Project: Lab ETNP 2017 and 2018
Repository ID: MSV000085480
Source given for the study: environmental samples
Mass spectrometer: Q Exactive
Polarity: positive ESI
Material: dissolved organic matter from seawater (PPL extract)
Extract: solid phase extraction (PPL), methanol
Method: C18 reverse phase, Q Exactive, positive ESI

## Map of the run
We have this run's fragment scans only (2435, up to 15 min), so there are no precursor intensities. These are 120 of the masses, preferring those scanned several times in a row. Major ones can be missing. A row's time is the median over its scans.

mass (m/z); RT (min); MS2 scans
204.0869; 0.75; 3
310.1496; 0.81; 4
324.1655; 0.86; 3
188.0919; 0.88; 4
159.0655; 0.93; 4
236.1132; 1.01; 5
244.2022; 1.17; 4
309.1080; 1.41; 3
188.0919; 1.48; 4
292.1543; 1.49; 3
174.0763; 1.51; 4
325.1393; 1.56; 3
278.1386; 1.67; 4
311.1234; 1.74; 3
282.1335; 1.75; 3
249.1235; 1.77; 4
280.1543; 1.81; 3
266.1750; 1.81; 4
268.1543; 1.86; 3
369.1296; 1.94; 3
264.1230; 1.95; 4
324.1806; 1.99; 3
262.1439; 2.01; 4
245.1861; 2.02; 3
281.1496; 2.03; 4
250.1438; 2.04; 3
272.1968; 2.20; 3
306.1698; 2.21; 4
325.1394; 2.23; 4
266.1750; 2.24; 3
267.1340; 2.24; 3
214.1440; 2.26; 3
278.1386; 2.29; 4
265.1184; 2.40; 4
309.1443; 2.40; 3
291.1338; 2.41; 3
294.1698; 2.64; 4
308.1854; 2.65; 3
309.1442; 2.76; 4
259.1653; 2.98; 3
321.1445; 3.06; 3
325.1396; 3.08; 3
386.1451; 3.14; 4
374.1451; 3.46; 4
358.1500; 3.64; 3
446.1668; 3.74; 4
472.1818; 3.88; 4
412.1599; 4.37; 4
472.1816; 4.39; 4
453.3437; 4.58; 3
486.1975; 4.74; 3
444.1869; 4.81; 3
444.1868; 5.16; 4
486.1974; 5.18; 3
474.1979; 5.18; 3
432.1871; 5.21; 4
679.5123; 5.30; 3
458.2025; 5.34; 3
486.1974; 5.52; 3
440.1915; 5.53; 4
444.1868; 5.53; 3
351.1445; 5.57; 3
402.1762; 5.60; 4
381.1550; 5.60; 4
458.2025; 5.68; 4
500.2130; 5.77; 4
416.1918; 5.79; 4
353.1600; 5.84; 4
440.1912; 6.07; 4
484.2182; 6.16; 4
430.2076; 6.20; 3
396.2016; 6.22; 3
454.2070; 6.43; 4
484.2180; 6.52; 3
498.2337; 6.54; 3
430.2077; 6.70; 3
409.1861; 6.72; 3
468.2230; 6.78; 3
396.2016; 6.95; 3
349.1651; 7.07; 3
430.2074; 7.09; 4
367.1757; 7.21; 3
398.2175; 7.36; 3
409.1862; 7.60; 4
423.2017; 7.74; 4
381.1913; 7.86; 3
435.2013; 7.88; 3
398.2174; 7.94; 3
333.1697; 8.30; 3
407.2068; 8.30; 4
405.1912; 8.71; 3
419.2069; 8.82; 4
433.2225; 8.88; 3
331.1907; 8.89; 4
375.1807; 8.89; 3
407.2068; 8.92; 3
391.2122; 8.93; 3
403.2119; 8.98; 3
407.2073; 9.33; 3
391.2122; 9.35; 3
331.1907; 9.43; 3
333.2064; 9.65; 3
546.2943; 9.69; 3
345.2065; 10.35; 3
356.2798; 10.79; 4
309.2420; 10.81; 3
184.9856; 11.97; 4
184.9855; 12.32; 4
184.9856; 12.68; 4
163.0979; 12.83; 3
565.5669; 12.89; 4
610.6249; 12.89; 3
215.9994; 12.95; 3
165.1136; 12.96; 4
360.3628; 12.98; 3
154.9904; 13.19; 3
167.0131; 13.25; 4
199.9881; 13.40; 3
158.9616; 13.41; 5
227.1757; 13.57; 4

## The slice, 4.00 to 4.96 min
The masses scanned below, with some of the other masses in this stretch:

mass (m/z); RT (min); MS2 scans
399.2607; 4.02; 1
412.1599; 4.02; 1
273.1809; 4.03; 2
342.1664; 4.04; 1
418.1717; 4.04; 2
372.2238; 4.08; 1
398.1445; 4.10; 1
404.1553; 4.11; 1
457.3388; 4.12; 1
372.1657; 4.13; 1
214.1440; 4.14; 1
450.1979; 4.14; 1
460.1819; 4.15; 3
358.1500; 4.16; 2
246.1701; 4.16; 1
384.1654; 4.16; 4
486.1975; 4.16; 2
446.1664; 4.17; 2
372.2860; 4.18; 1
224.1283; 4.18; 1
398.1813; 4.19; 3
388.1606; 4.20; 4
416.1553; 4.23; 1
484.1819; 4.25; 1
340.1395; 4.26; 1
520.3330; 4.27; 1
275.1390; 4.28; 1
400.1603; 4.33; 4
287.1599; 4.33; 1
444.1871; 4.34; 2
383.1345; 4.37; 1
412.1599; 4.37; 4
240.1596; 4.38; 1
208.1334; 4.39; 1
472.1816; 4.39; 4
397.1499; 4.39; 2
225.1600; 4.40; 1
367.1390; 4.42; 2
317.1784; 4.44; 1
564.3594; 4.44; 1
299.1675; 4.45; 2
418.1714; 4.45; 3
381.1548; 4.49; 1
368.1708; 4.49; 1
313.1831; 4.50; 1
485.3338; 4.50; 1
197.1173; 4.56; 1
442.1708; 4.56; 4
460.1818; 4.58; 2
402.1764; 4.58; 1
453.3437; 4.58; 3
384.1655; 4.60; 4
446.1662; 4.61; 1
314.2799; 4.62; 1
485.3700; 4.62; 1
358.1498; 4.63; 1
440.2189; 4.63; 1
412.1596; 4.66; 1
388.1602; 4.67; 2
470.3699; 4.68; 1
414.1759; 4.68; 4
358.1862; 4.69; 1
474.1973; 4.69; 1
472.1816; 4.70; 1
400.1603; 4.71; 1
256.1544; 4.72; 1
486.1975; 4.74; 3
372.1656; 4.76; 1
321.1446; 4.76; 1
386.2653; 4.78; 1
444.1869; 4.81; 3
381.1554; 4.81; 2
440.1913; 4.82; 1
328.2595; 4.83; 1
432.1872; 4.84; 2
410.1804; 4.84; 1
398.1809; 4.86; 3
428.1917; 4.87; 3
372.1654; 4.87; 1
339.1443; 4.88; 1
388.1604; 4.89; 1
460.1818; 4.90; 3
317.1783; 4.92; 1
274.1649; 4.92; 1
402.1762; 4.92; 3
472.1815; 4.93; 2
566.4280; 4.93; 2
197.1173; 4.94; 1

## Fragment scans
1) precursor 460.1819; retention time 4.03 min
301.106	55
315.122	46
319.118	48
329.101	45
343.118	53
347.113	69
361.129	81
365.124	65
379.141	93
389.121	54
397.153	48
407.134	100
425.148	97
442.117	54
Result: Likely formula C20H26O11 ([M+NH4]+, ion C20H30NO11+).
Fragment ions: m/z 407.134 C20H23O9+ (loss of 2 H2O + NH3); m/z 389.121 C20H21O8+; m/z 379.141 C19H23O8+; m/z 365.124 C18H21O8+; m/z 361.129 C19H21O7+; m/z 347.113 C18H19O7+; m/z 343.118 C19H19O6+; m/z 329.101 C18H17O6+; m/z 319.118 C17H19O6+; m/z 315.122 C18H19O5+; m/z 301.106 C17H17O5+

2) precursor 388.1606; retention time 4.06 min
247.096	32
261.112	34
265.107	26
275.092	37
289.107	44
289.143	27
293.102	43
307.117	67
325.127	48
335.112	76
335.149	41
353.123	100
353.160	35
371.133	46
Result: Likely formula C17H22O9 ([M+NH4]+, ion C17H26NO9+). Class: Prenol lipids.
Fragment ions: m/z 371.133 C17H23O9+ (loss of NH3); m/z 353.123 C17H21O8+ (loss of H2O + NH3); m/z 335.112 C17H19O7+ (loss of 2 H2O + NH3); m/z 325.127 C16H21O7+ (loss of CH5NO2); m/z 307.117 C16H19O6+; m/z 293.102 C15H17O6+; m/z 289.107 C16H17O5+; m/z 275.092 C15H15O5+; m/z 265.107 C14H17O5+; m/z 261.112 C15H17O4+; m/z 247.096 C14H15O4+

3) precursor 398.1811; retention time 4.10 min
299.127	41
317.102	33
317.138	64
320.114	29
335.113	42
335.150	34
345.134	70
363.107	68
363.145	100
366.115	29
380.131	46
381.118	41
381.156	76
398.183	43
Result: The ion is C19H28NO8+.
Fragment ions: m/z 398.183 C19H28NO8+ precursor; m/z 381.156 C19H25O8+ (loss of NH3); m/z 363.145 C19H23O7+ (loss of H2O + NH3); m/z 345.134 C19H21O6+ (loss of 2 H2O + NH3); m/z 335.150 C18H23O6+ (loss of CH5NO2); m/z 335.113 C17H19O7+; m/z 320.114 C16H18NO6+; m/z 317.138 C18H21O5+; m/z 317.102 C17H17O6+; m/z 299.127 C18H19O4+

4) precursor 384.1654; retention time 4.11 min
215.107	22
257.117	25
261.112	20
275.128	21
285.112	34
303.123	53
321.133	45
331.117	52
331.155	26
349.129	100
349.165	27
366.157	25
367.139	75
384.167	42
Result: Likely formula C18H22O8 ([M+NH4]+, ion C18H26NO8+).
Fragment ions: m/z 384.167 C18H26NO8+ precursor; m/z 367.139 C18H23O8+ (loss of NH3); m/z 349.129 C18H21O7+ (loss of H2O + NH3); m/z 331.117 C18H19O6+ (loss of 2 H2O + NH3); m/z 321.133 C17H21O6+ (loss of CH5NO2); m/z 303.123 C17H19O5+; m/z 285.112 C17H17O4+; m/z 275.128 C16H19O4+; m/z 261.112 C15H17O4+; m/z 257.117 C16H17O3+; m/z 215.107 C14H15O2+

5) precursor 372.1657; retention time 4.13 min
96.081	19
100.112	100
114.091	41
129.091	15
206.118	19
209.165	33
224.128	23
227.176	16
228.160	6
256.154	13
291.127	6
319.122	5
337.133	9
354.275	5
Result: The ion is C17H26NO8+.
Fragment ions: m/z 256.154 C13H22NO4+; m/z 228.160 C12H22NO3+; m/z 224.128 C12H18NO3+; m/z 206.118 C12H16NO2+; m/z 129.091 C7H13O2+

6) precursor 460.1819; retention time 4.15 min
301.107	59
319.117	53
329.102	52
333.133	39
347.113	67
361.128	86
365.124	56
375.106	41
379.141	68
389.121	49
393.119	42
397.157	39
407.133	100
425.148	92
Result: The ion is C20H30NO11+.
Fragment ions: m/z 407.133 C20H23O9+ (loss of 2 H2O + NH3); m/z 393.119 C19H21O9+; m/z 389.121 C20H21O8+; m/z 379.141 C19H23O8+; m/z 365.124 C18H21O8+; m/z 361.128 C19H21O7+; m/z 347.113 C18H19O7+; m/z 333.133 C18H21O6+; m/z 329.102 C18H17O6+; m/z 319.117 C17H19O6+; m/z 301.107 C17H17O5+

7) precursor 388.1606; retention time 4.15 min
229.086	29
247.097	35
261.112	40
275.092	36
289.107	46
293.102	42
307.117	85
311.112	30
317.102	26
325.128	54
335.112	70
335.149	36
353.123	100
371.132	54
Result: Likely formula C17H22O9 ([M+NH4]+, ion C17H26NO9+). Class: Prenol lipids.
Fragment ions: m/z 371.132 C17H23O9+ (loss of NH3); m/z 353.123 C17H21O8+ (loss of H2O + NH3); m/z 335.112 C17H19O7+ (loss of 2 H2O + NH3); m/z 325.128 C16H21O7+ (loss of CH5NO2); m/z 317.102 C17H17O6+; m/z 311.112 C15H19O7+ (loss of C2H7NO2); m/z 307.117 C16H19O6+; m/z 293.102 C15H17O6+; m/z 289.107 C16H17O5+; m/z 275.092 C15H15O5+; m/z 261.112 C15H17O4+; m/z 247.097 C14H15O4+; m/z 229.086 C14H13O3+

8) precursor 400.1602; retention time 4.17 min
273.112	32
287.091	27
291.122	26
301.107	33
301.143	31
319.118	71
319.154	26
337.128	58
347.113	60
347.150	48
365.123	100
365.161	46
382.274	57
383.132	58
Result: Likely formula C18H22O9 ([M+NH4]+, ion C18H26NO9+).
Fragment ions: m/z 383.132 C18H23O9+ (loss of NH3); m/z 365.123 C18H21O8+ (loss of H2O + NH3); m/z 347.113 C18H19O7+ (loss of 2 H2O + NH3); m/z 337.128 C17H21O7+ (loss of CH5NO2); m/z 319.118 C17H19O6+; m/z 301.107 C17H17O5+; m/z 291.122 C16H19O5+; m/z 287.091 C16H15O5+; m/z 273.112 C16H17O4+

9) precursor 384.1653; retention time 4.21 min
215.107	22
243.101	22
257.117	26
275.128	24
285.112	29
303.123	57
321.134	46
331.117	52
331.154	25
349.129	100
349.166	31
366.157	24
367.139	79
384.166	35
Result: Likely formula C18H22O8 ([M+NH4]+, ion C18H26NO8+).
Fragment ions: m/z 384.166 C18H26NO8+ precursor; m/z 367.139 C18H23O8+ (loss of NH3); m/z 349.129 C18H21O7+ (loss of H2O + NH3); m/z 331.117 C18H19O6+ (loss of 2 H2O + NH3); m/z 321.134 C17H21O6+ (loss of CH5NO2); m/z 303.123 C17H19O5+; m/z 285.112 C17H17O4+; m/z 275.128 C16H19O4+; m/z 257.117 C16H17O3+; m/z 243.101 C15H15O3+; m/z 215.107 C14H15O2+

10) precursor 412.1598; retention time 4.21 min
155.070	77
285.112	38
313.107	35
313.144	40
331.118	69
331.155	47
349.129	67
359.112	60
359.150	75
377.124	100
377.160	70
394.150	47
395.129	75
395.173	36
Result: The ion is C19H26NO9+.
Fragment ions: m/z 394.150 C19H24NO8+ (loss of H2O); m/z 377.124 C19H21O8+ (loss of H2O + NH3); m/z 359.112 C19H19O7+ (loss of 2 H2O + NH3); m/z 349.129 C18H21O7+ (loss of CH5NO2); m/z 331.118 C18H19O6+; m/z 313.107 C18H17O5+; m/z 285.112 C17H17O4+; m/z 155.070 C8H11O3+

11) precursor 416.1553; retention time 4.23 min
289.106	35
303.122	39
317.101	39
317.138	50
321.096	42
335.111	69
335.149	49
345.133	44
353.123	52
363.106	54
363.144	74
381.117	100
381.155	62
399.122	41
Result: Likely formula C18H22O10 ([M+NH4]+, ion C18H26NO10+).
Fragment ions: m/z 381.117 C18H21O9+ (loss of H2O + NH3); m/z 363.106 C18H19O8+ (loss of 2 H2O + NH3); m/z 353.123 C17H21O8+ (loss of CH5NO2); m/z 335.111 C17H19O7+; m/z 321.096 C16H17O7+; m/z 317.101 C17H17O6+; m/z 303.122 C17H19O5+; m/z 289.106 C16H17O5+

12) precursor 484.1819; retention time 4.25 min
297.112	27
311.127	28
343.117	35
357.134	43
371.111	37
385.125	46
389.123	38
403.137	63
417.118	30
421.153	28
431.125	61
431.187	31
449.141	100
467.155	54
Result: Likely formula C22H26O11 ([M+NH4]+, ion C22H30NO11+).
Fragment ions: m/z 467.155 C22H27O11+ (loss of NH3); m/z 417.118 C21H21O9+; m/z 403.137 C21H23O8+; m/z 389.123 C20H21O8+; m/z 371.111 C20H19O7+; m/z 357.134 C20H21O6+; m/z 343.117 C19H19O6+; m/z 311.127 C19H19O4+

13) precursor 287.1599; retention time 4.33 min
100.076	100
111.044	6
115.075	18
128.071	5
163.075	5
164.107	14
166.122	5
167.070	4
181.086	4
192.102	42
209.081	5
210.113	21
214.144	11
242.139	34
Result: Ion formula probably C13H23N2O5+.
Fragment ions: m/z 242.139 C12H20NO4+ (loss of CH3NO); m/z 214.144 C11H20NO3+ (loss of C2H3NO2); m/z 210.113 C11H16NO3+ (loss of C2H7NO2); m/z 209.081 C11H13O4+; m/z 192.102 C11H14NO2+; m/z 181.086 C10H13O3+; m/z 167.070 C9H11O3+; m/z 166.122 C10H16NO+; m/z 164.107 C10H14NO+; m/z 163.075 C10H11O2+; m/z 128.071 C6H10NO2+; m/z 115.075 C6H11O2+; m/z 111.044 C6H7O2+; m/z 100.076 C5H10NO+

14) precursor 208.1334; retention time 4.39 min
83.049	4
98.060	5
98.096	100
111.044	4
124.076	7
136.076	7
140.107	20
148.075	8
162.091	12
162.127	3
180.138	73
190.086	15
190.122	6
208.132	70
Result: The ion is C12H18NO2+.
Fragment ions: m/z 208.132 C12H18NO2+ precursor; m/z 190.122 C12H16NO+ (loss of H2O); m/z 180.138 C11H18NO+ (loss of CO); m/z 162.091 C10H12NO+ (loss of C2H6O); m/z 148.075 C9H10NO+ (loss of C3H8O); m/z 140.107 C8H14NO+ (loss of C4H4O); m/z 136.076 C8H10NO+ (loss of C4H8O); m/z 124.076 C7H10NO+ (loss of C5H8O); m/z 98.096 C6H12N+; m/z 98.060 C5H8NO+; m/z 83.049 C5H7O+

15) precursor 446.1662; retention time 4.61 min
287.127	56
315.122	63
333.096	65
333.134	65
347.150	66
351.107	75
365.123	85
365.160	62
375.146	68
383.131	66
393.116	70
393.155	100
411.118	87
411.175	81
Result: Likely formula C19H24O11 ([M+NH4]+, ion C19H28NO11+).
Fragment ions: m/z 393.116 C19H21O9+ (loss of 2 H2O + NH3); m/z 365.123 C18H21O8+; m/z 351.107 C17H19O8+; m/z 333.134 C18H21O6+; m/z 333.096 C17H17O7+; m/z 315.122 C18H19O5+; m/z 287.127 C17H19O4+

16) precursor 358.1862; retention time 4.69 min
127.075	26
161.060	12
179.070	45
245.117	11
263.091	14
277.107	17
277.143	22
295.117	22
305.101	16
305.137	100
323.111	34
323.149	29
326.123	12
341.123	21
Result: Likely formula C17H24O7 ([M+NH4]+, ion C17H28NO7+).
Fragment ions: m/z 323.149 C17H23O6+ (loss of H2O + NH3); m/z 305.137 C17H21O5+ (loss of 2 H2O + NH3); m/z 295.117 C15H19O6+; m/z 277.143 C16H21O4+; m/z 277.107 C15H17O5+; m/z 263.091 C14H15O5+; m/z 245.117 C15H17O3+; m/z 179.070 C10H11O3+; m/z 161.060 C10H9O2+; m/z 127.075 C7H11O2+

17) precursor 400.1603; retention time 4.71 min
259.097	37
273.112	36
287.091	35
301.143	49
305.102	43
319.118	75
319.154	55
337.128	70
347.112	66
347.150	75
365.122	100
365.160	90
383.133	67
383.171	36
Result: Likely formula C18H22O9 ([M+NH4]+, ion C18H26NO9+).
Fragment ions: m/z 383.133 C18H23O9+ (loss of NH3); m/z 365.122 C18H21O8+ (loss of H2O + NH3); m/z 347.112 C18H19O7+ (loss of 2 H2O + NH3); m/z 337.128 C17H21O7+ (loss of CH5NO2); m/z 319.118 C17H19O6+; m/z 305.102 C16H17O6+; m/z 287.091 C16H15O5+; m/z 273.112 C16H17O4+; m/z 259.097 C15H15O4+

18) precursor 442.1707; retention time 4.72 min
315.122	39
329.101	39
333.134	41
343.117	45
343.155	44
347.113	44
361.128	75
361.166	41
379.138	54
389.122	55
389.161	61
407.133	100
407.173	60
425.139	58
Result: Likely formula C20H24O10 ([M+NH4]+, ion C20H28NO10+).
Fragment ions: m/z 407.133 C20H23O9+ (loss of H2O + NH3); m/z 389.122 C20H21O8+ (loss of 2 H2O + NH3); m/z 379.138 C19H23O8+ (loss of CH5NO2); m/z 361.128 C19H21O7+; m/z 347.113 C18H19O7+; m/z 343.117 C19H19O6+; m/z 333.134 C18H21O6+; m/z 329.101 C18H17O6+; m/z 315.122 C18H19O5+

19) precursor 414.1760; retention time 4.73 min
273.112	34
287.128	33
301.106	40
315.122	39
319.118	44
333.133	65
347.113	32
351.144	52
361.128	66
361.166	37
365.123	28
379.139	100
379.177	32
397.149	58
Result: Likely formula C19H24O9 ([M+NH4]+, ion C19H28NO9+).
Fragment ions: m/z 397.149 C19H25O9+ (loss of NH3); m/z 379.139 C19H23O8+ (loss of H2O + NH3); m/z 365.123 C18H21O8+; m/z 361.128 C19H21O7+ (loss of 2 H2O + NH3); m/z 351.144 C18H23O7+ (loss of CH5NO2); m/z 347.113 C18H19O7+; m/z 333.133 C18H21O6+; m/z 319.118 C17H19O6+; m/z 315.122 C18H19O5+; m/z 301.106 C17H17O5+; m/z 287.128 C17H19O4+; m/z 273.112 C16H17O4+

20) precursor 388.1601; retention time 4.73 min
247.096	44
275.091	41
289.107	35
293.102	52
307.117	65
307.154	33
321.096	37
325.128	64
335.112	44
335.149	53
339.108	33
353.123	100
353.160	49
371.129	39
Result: Likely formula C17H22O9 ([M+NH4]+, ion C17H26NO9+). Class: Prenol lipids.
Fragment ions: m/z 353.123 C17H21O8+ (loss of H2O + NH3); m/z 339.108 C16H19O8+; m/z 335.112 C17H19O7+ (loss of 2 H2O + NH3); m/z 325.128 C16H21O7+ (loss of CH5NO2); m/z 321.096 C16H17O7+; m/z 307.117 C16H19O6+; m/z 293.102 C15H17O6+; m/z 289.107 C16H17O5+; m/z 275.091 C15H15O5+; m/z 247.096 C14H15O4+

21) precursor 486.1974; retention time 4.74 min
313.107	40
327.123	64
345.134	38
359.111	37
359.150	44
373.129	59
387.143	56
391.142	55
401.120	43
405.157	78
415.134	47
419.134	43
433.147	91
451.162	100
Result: The ion is C22H32NO11+.
Fragment ions: m/z 451.162 C22H27O10+ (loss of H2O + NH3); m/z 419.134 C21H23O9+; m/z 387.143 C21H23O7+; m/z 373.129 C20H21O7+; m/z 359.150 C20H23O6+; m/z 359.111 C19H19O7+; m/z 345.134 C19H21O6+; m/z 327.123 C19H19O5+

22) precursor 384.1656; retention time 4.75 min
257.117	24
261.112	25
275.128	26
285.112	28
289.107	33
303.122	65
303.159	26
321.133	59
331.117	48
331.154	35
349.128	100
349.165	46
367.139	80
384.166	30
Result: The ion is C18H26NO8+.
Fragment ions: m/z 384.166 C18H26NO8+ precursor; m/z 367.139 C18H23O8+ (loss of NH3); m/z 349.128 C18H21O7+ (loss of H2O + NH3); m/z 331.117 C18H19O6+ (loss of 2 H2O + NH3); m/z 321.133 C17H21O6+ (loss of CH5NO2); m/z 303.122 C17H19O5+; m/z 289.107 C16H17O5+; m/z 285.112 C17H17O4+; m/z 275.128 C16H19O4+; m/z 261.112 C15H17O4+; m/z 257.117 C16H17O3+

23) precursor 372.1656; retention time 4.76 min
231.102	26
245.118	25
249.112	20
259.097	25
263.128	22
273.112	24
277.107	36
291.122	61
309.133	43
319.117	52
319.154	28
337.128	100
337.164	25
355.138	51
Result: Likely formula C17H22O8 ([M+NH4]+, ion C17H26NO8+).
Fragment ions: m/z 355.138 C17H23O8+ (loss of NH3); m/z 337.128 C17H21O7+ (loss of H2O + NH3); m/z 319.117 C17H19O6+ (loss of 2 H2O + NH3); m/z 309.133 C16H21O6+ (loss of CH5NO2); m/z 291.122 C16H19O5+; m/z 277.107 C15H17O5+; m/z 273.112 C16H17O4+; m/z 263.128 C15H19O4+; m/z 259.097 C15H15O4+; m/z 249.112 C14H17O4+; m/z 245.118 C15H17O3+; m/z 231.102 C14H15O3+

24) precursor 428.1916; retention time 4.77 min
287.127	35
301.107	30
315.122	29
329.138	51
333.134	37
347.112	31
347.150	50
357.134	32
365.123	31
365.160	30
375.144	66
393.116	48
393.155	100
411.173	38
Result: Likely formula C20H26O9 ([M+NH4]+, ion C20H30NO9+).
Fragment ions: m/z 393.155 C20H25O8+ (loss of H2O + NH3); m/z 375.144 C20H23O7+ (loss of 2 H2O + NH3); m/z 365.160 C19H25O7+ (loss of CH5NO2); m/z 365.123 C18H21O8+; m/z 357.134 C20H21O6+; m/z 347.150 C19H23O6+; m/z 347.112 C18H19O7+; m/z 333.134 C18H21O6+; m/z 329.138 C19H21O5+; m/z 315.122 C18H19O5+; m/z 301.107 C17H17O5+; m/z 287.127 C17H19O4+

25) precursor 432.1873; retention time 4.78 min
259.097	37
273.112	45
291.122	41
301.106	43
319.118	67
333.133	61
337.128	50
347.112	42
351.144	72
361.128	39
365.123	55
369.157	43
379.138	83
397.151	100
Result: Likely formula C19H26O10 ([M+NH4]+, ion C19H30NO10+).
Fragment ions: m/z 397.151 C19H25O9+ (loss of H2O + NH3); m/z 379.138 C19H23O8+ (loss of 2 H2O + NH3); m/z 365.123 C18H21O8+; m/z 361.128 C19H21O7+; m/z 351.144 C18H23O7+; m/z 347.112 C18H19O7+; m/z 337.128 C17H21O7+; m/z 333.133 C18H21O6+; m/z 319.118 C17H19O6+; m/z 301.106 C17H17O5+; m/z 291.122 C16H19O5+; m/z 273.112 C16H17O4+

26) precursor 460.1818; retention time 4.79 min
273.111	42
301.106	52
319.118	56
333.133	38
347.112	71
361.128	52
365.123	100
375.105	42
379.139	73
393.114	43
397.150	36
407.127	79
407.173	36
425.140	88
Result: Likely formula C20H26O11 ([M+NH4]+, ion C20H30NO11+).
Fragment ions: m/z 397.150 C19H25O9+ (loss of CH5NO2); m/z 379.139 C19H23O8+; m/z 365.123 C18H21O8+; m/z 361.128 C19H21O7+; m/z 347.112 C18H19O7+; m/z 333.133 C18H21O6+; m/z 319.118 C17H19O6+; m/z 301.106 C17H17O5+

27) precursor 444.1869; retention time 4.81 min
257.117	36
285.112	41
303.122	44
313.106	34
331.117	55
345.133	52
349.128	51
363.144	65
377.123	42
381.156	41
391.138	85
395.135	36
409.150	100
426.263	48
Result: Likely formula C20H26O10 ([M+NH4]+, ion C20H30NO10+).
Fragment ions: m/z 409.150 C20H25O9+ (loss of H2O + NH3); m/z 395.135 C19H23O9+; m/z 391.138 C20H23O8+ (loss of 2 H2O + NH3); m/z 381.156 C19H25O8+ (loss of CH5NO2); m/z 377.123 C19H21O8+; m/z 363.144 C19H23O7+; m/z 349.128 C18H21O7+; m/z 345.133 C19H21O6+; m/z 331.117 C18H19O6+; m/z 313.106 C18H17O5+; m/z 303.122 C17H19O5+; m/z 285.112 C17H17O4+

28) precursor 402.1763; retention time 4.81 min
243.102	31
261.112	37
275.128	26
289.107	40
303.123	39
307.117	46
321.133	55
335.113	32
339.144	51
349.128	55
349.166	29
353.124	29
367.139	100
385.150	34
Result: Likely formula C18H24O9 ([M+NH4]+, ion C18H28NO9+).
Fragment ions: m/z 385.150 C18H25O9+ (loss of NH3); m/z 367.139 C18H23O8+ (loss of H2O + NH3); m/z 353.124 C17H21O8+; m/z 349.128 C18H21O7+ (loss of 2 H2O + NH3); m/z 339.144 C17H23O7+ (loss of CH5NO2); m/z 335.113 C17H19O7+; m/z 321.133 C17H21O6+; m/z 307.117 C16H19O6+; m/z 303.123 C17H19O5+; m/z 289.107 C16H17O5+; m/z 275.128 C16H19O4+; m/z 261.112 C15H17O4+; m/z 243.102 C15H15O3+

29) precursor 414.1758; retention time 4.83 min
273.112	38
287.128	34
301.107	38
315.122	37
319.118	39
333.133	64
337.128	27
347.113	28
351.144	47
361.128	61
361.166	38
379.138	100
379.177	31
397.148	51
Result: Likely formula C19H24O9 ([M+NH4]+, ion C19H28NO9+).
Fragment ions: m/z 397.148 C19H25O9+ (loss of NH3); m/z 379.138 C19H23O8+ (loss of H2O + NH3); m/z 361.128 C19H21O7+ (loss of 2 H2O + NH3); m/z 351.144 C18H23O7+ (loss of CH5NO2); m/z 347.113 C18H19O7+; m/z 337.128 C17H21O7+ (loss of C2H7NO2); m/z 333.133 C18H21O6+; m/z 319.118 C17H19O6+; m/z 315.122 C18H19O5+; m/z 301.107 C17H17O5+; m/z 287.128 C17H19O4+; m/z 273.112 C16H17O4+

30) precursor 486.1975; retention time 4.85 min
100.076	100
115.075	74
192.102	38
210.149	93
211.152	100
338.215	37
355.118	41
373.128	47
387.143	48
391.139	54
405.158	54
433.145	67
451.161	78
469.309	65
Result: The ion is C22H32NO11+.
Fragment ions: m/z 451.161 C22H27O10+ (loss of H2O + NH3); m/z 391.139 C20H23O8+; m/z 387.143 C21H23O7+; m/z 373.128 C20H21O7+; m/z 355.118 C20H19O6+; m/z 210.149 C12H20NO2+; m/z 192.102 C11H14NO2+; m/z 115.075 C6H11O2+

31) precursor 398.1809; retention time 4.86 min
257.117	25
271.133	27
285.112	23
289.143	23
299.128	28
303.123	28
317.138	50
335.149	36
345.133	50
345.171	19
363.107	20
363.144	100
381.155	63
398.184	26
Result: Likely formula C19H24O8 ([M+NH4]+, ion C19H28NO8+).
Fragment ions: m/z 398.184 C19H28NO8+ precursor; m/z 381.155 C19H25O8+ (loss of NH3); m/z 363.144 C19H23O7+ (loss of H2O + NH3); m/z 345.133 C19H21O6+ (loss of 2 H2O + NH3); m/z 335.149 C18H23O6+ (loss of CH5NO2); m/z 317.138 C18H21O5+; m/z 303.123 C17H19O5+; m/z 299.128 C18H19O4+; m/z 289.143 C17H21O4+; m/z 285.112 C17H17O4+; m/z 271.133 C17H19O3+; m/z 257.117 C16H17O3+

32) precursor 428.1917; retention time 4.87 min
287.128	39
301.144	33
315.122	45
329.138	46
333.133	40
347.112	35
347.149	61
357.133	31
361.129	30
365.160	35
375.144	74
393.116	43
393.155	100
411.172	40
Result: Likely formula C20H26O9 ([M+NH4]+, ion C20H30NO9+).
Fragment ions: m/z 393.155 C20H25O8+ (loss of H2O + NH3); m/z 375.144 C20H23O7+ (loss of 2 H2O + NH3); m/z 365.160 C19H25O7+ (loss of CH5NO2); m/z 361.129 C19H21O7+; m/z 357.133 C20H21O6+; m/z 347.149 C19H23O6+; m/z 347.112 C18H19O7+; m/z 333.133 C18H21O6+; m/z 329.138 C19H21O5+; m/z 315.122 C18H19O5+; m/z 301.144 C18H21O4+; m/z 287.128 C17H19O4+

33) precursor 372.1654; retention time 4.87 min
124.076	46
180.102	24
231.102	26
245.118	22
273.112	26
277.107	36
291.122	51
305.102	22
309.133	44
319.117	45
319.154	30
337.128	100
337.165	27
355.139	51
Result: The ion is C17H26NO8+.
Fragment ions: m/z 355.139 C17H23O8+ (loss of NH3); m/z 337.128 C17H21O7+ (loss of H2O + NH3); m/z 319.117 C17H19O6+ (loss of 2 H2O + NH3); m/z 309.133 C16H21O6+ (loss of CH5NO2); m/z 305.102 C16H17O6+; m/z 291.122 C16H19O5+; m/z 277.107 C15H17O5+; m/z 273.112 C16H17O4+; m/z 245.118 C15H17O3+; m/z 231.102 C14H15O3+; m/z 180.102 C10H14NO2+

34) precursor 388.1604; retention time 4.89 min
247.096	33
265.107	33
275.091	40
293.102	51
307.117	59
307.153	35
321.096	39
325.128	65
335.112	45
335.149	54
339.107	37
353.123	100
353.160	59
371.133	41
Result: Likely formula C17H22O9 ([M+NH4]+, ion C17H26NO9+). Class: Prenol lipids.
Fragment ions: m/z 371.133 C17H23O9+ (loss of NH3); m/z 353.123 C17H21O8+ (loss of H2O + NH3); m/z 339.107 C16H19O8+; m/z 335.112 C17H19O7+ (loss of 2 H2O + NH3); m/z 325.128 C16H21O7+ (loss of CH5NO2); m/z 321.096 C16H17O7+; m/z 307.117 C16H19O6+; m/z 293.102 C15H17O6+; m/z 275.091 C15H15O5+; m/z 265.107 C14H17O5+; m/z 247.096 C14H15O4+

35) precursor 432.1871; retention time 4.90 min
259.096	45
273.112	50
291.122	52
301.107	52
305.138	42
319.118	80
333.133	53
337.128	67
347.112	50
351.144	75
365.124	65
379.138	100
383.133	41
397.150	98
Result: Likely formula C19H26O10 ([M+NH4]+, ion C19H30NO10+).
Fragment ions: m/z 397.150 C19H25O9+ (loss of H2O + NH3); m/z 383.133 C18H23O9+; m/z 379.138 C19H23O8+ (loss of 2 H2O + NH3); m/z 365.124 C18H21O8+; m/z 351.144 C18H23O7+; m/z 347.112 C18H19O7+; m/z 337.128 C17H21O7+; m/z 333.133 C18H21O6+; m/z 319.118 C17H19O6+; m/z 305.138 C17H21O5+; m/z 301.107 C17H17O5+; m/z 291.122 C16H19O5+; m/z 273.112 C16H17O4+

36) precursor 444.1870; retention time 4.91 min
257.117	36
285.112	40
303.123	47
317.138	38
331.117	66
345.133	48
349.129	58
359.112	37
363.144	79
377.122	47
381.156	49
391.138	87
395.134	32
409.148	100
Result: Likely formula C20H26O10 ([M+NH4]+, ion C20H30NO10+).
Fragment ions: m/z 409.148 C20H25O9+ (loss of H2O + NH3); m/z 395.134 C19H23O9+; m/z 391.138 C20H23O8+ (loss of 2 H2O + NH3); m/z 381.156 C19H25O8+ (loss of CH5NO2); m/z 377.122 C19H21O8+; m/z 363.144 C19H23O7+; m/z 359.112 C19H19O7+; m/z 349.129 C18H21O7+; m/z 345.133 C19H21O6+; m/z 331.117 C18H19O6+; m/z 317.138 C18H21O5+; m/z 303.123 C17H19O5+; m/z 285.112 C17H17O4+

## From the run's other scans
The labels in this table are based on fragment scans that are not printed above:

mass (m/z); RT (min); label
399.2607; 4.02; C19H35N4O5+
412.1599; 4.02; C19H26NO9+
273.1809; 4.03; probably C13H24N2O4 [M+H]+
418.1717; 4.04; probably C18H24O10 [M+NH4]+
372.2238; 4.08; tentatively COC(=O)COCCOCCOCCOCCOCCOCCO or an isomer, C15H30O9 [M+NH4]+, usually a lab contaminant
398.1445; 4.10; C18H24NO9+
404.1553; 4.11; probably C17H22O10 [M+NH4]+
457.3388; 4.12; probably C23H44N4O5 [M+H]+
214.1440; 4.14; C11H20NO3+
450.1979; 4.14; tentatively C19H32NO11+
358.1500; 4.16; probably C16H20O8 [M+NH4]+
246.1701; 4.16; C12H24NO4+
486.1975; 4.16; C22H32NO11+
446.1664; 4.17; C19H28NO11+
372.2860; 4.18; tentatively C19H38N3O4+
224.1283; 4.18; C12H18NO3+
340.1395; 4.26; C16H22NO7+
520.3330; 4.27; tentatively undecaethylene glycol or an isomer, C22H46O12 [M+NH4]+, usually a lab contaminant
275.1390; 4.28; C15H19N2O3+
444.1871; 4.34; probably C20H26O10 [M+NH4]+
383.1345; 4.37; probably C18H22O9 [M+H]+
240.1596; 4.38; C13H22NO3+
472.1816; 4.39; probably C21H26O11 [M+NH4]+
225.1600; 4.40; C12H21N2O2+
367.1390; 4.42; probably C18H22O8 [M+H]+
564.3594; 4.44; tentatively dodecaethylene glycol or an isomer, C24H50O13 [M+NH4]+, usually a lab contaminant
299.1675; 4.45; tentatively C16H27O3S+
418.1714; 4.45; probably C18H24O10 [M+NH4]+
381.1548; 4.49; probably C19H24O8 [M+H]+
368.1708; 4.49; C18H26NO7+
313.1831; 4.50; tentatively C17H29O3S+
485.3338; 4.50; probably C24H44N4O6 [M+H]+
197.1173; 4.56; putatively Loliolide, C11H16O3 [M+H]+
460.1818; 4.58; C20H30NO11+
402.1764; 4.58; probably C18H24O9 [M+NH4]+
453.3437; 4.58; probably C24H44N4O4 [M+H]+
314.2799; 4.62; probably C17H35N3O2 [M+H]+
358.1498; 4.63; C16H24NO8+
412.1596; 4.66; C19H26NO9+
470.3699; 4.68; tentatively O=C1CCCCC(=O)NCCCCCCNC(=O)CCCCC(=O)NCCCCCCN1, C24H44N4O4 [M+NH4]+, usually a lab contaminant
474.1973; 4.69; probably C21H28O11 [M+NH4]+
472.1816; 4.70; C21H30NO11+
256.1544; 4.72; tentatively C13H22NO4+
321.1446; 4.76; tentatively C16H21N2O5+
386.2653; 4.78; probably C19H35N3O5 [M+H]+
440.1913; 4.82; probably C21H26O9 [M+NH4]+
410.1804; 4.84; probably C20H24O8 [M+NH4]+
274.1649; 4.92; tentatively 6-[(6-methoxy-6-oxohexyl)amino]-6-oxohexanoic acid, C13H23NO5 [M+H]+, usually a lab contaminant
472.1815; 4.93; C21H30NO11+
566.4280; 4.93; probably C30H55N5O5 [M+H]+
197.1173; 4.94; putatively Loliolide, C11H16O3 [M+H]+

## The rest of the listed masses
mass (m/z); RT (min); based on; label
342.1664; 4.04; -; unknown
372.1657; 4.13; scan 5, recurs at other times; C17H26NO8+ (perhaps background, or a peak's tail)
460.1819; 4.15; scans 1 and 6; probably C20H26O11 [M+NH4]+
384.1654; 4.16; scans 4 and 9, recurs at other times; probably C18H22O8 [M+NH4]+ (perhaps background, or a peak's tail)
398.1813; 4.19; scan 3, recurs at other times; C19H28NO8+ (perhaps background, or a peak's tail)
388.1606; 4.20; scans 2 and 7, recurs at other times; probably C17H22O9 [M+NH4]+ (perhaps background, or a peak's tail)
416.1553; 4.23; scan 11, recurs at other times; probably C18H22O10 [M+NH4]+ (perhaps background, or a peak's tail)
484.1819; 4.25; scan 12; probably C22H26O11 [M+NH4]+
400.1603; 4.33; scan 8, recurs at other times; probably C18H22O9 [M+NH4]+ (perhaps background, or a peak's tail)
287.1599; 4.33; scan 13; tentatively C13H23N2O5+
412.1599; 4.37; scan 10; C19H26NO9+
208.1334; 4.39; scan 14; C12H18NO2+
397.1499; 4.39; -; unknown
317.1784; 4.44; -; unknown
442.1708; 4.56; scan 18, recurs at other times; probably C20H24O10 [M+NH4]+ (perhaps background, or a peak's tail)
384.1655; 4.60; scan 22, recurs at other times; C18H26NO8+ (perhaps background, or a peak's tail)
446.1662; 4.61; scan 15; probably C19H24O11 [M+NH4]+
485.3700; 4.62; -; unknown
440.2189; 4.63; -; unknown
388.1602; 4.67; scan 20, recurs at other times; probably C17H22O9 [M+NH4]+ (perhaps background, or a peak's tail)
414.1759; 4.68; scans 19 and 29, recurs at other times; probably C19H24O9 [M+NH4]+ (perhaps background, or a peak's tail)
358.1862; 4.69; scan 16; probably C17H24O7 [M+NH4]+
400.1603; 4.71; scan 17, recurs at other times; probably C18H22O9 [M+NH4]+ (perhaps background, or a peak's tail)
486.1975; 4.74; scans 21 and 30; C22H32NO11+
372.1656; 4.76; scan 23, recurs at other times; probably C17H22O8 [M+NH4]+ (perhaps background, or a peak's tail)
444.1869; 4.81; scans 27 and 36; probably C20H26O10 [M+NH4]+
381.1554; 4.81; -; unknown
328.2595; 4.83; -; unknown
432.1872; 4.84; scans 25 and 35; probably C19H26O10 [M+NH4]+
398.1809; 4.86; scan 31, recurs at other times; probably C19H24O8 [M+NH4]+ (perhaps background, or a peak's tail)
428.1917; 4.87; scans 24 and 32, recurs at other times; probably C20H26O9 [M+NH4]+ (perhaps background, or a peak's tail)
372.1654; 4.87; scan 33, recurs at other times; C17H26NO8+ (perhaps background, or a peak's tail)
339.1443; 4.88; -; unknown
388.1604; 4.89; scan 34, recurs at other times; probably C17H22O9 [M+NH4]+ (perhaps background, or a peak's tail)
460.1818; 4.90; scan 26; probably C20H26O11 [M+NH4]+
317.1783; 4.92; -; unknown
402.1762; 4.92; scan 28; probably C18H24O9 [M+NH4]+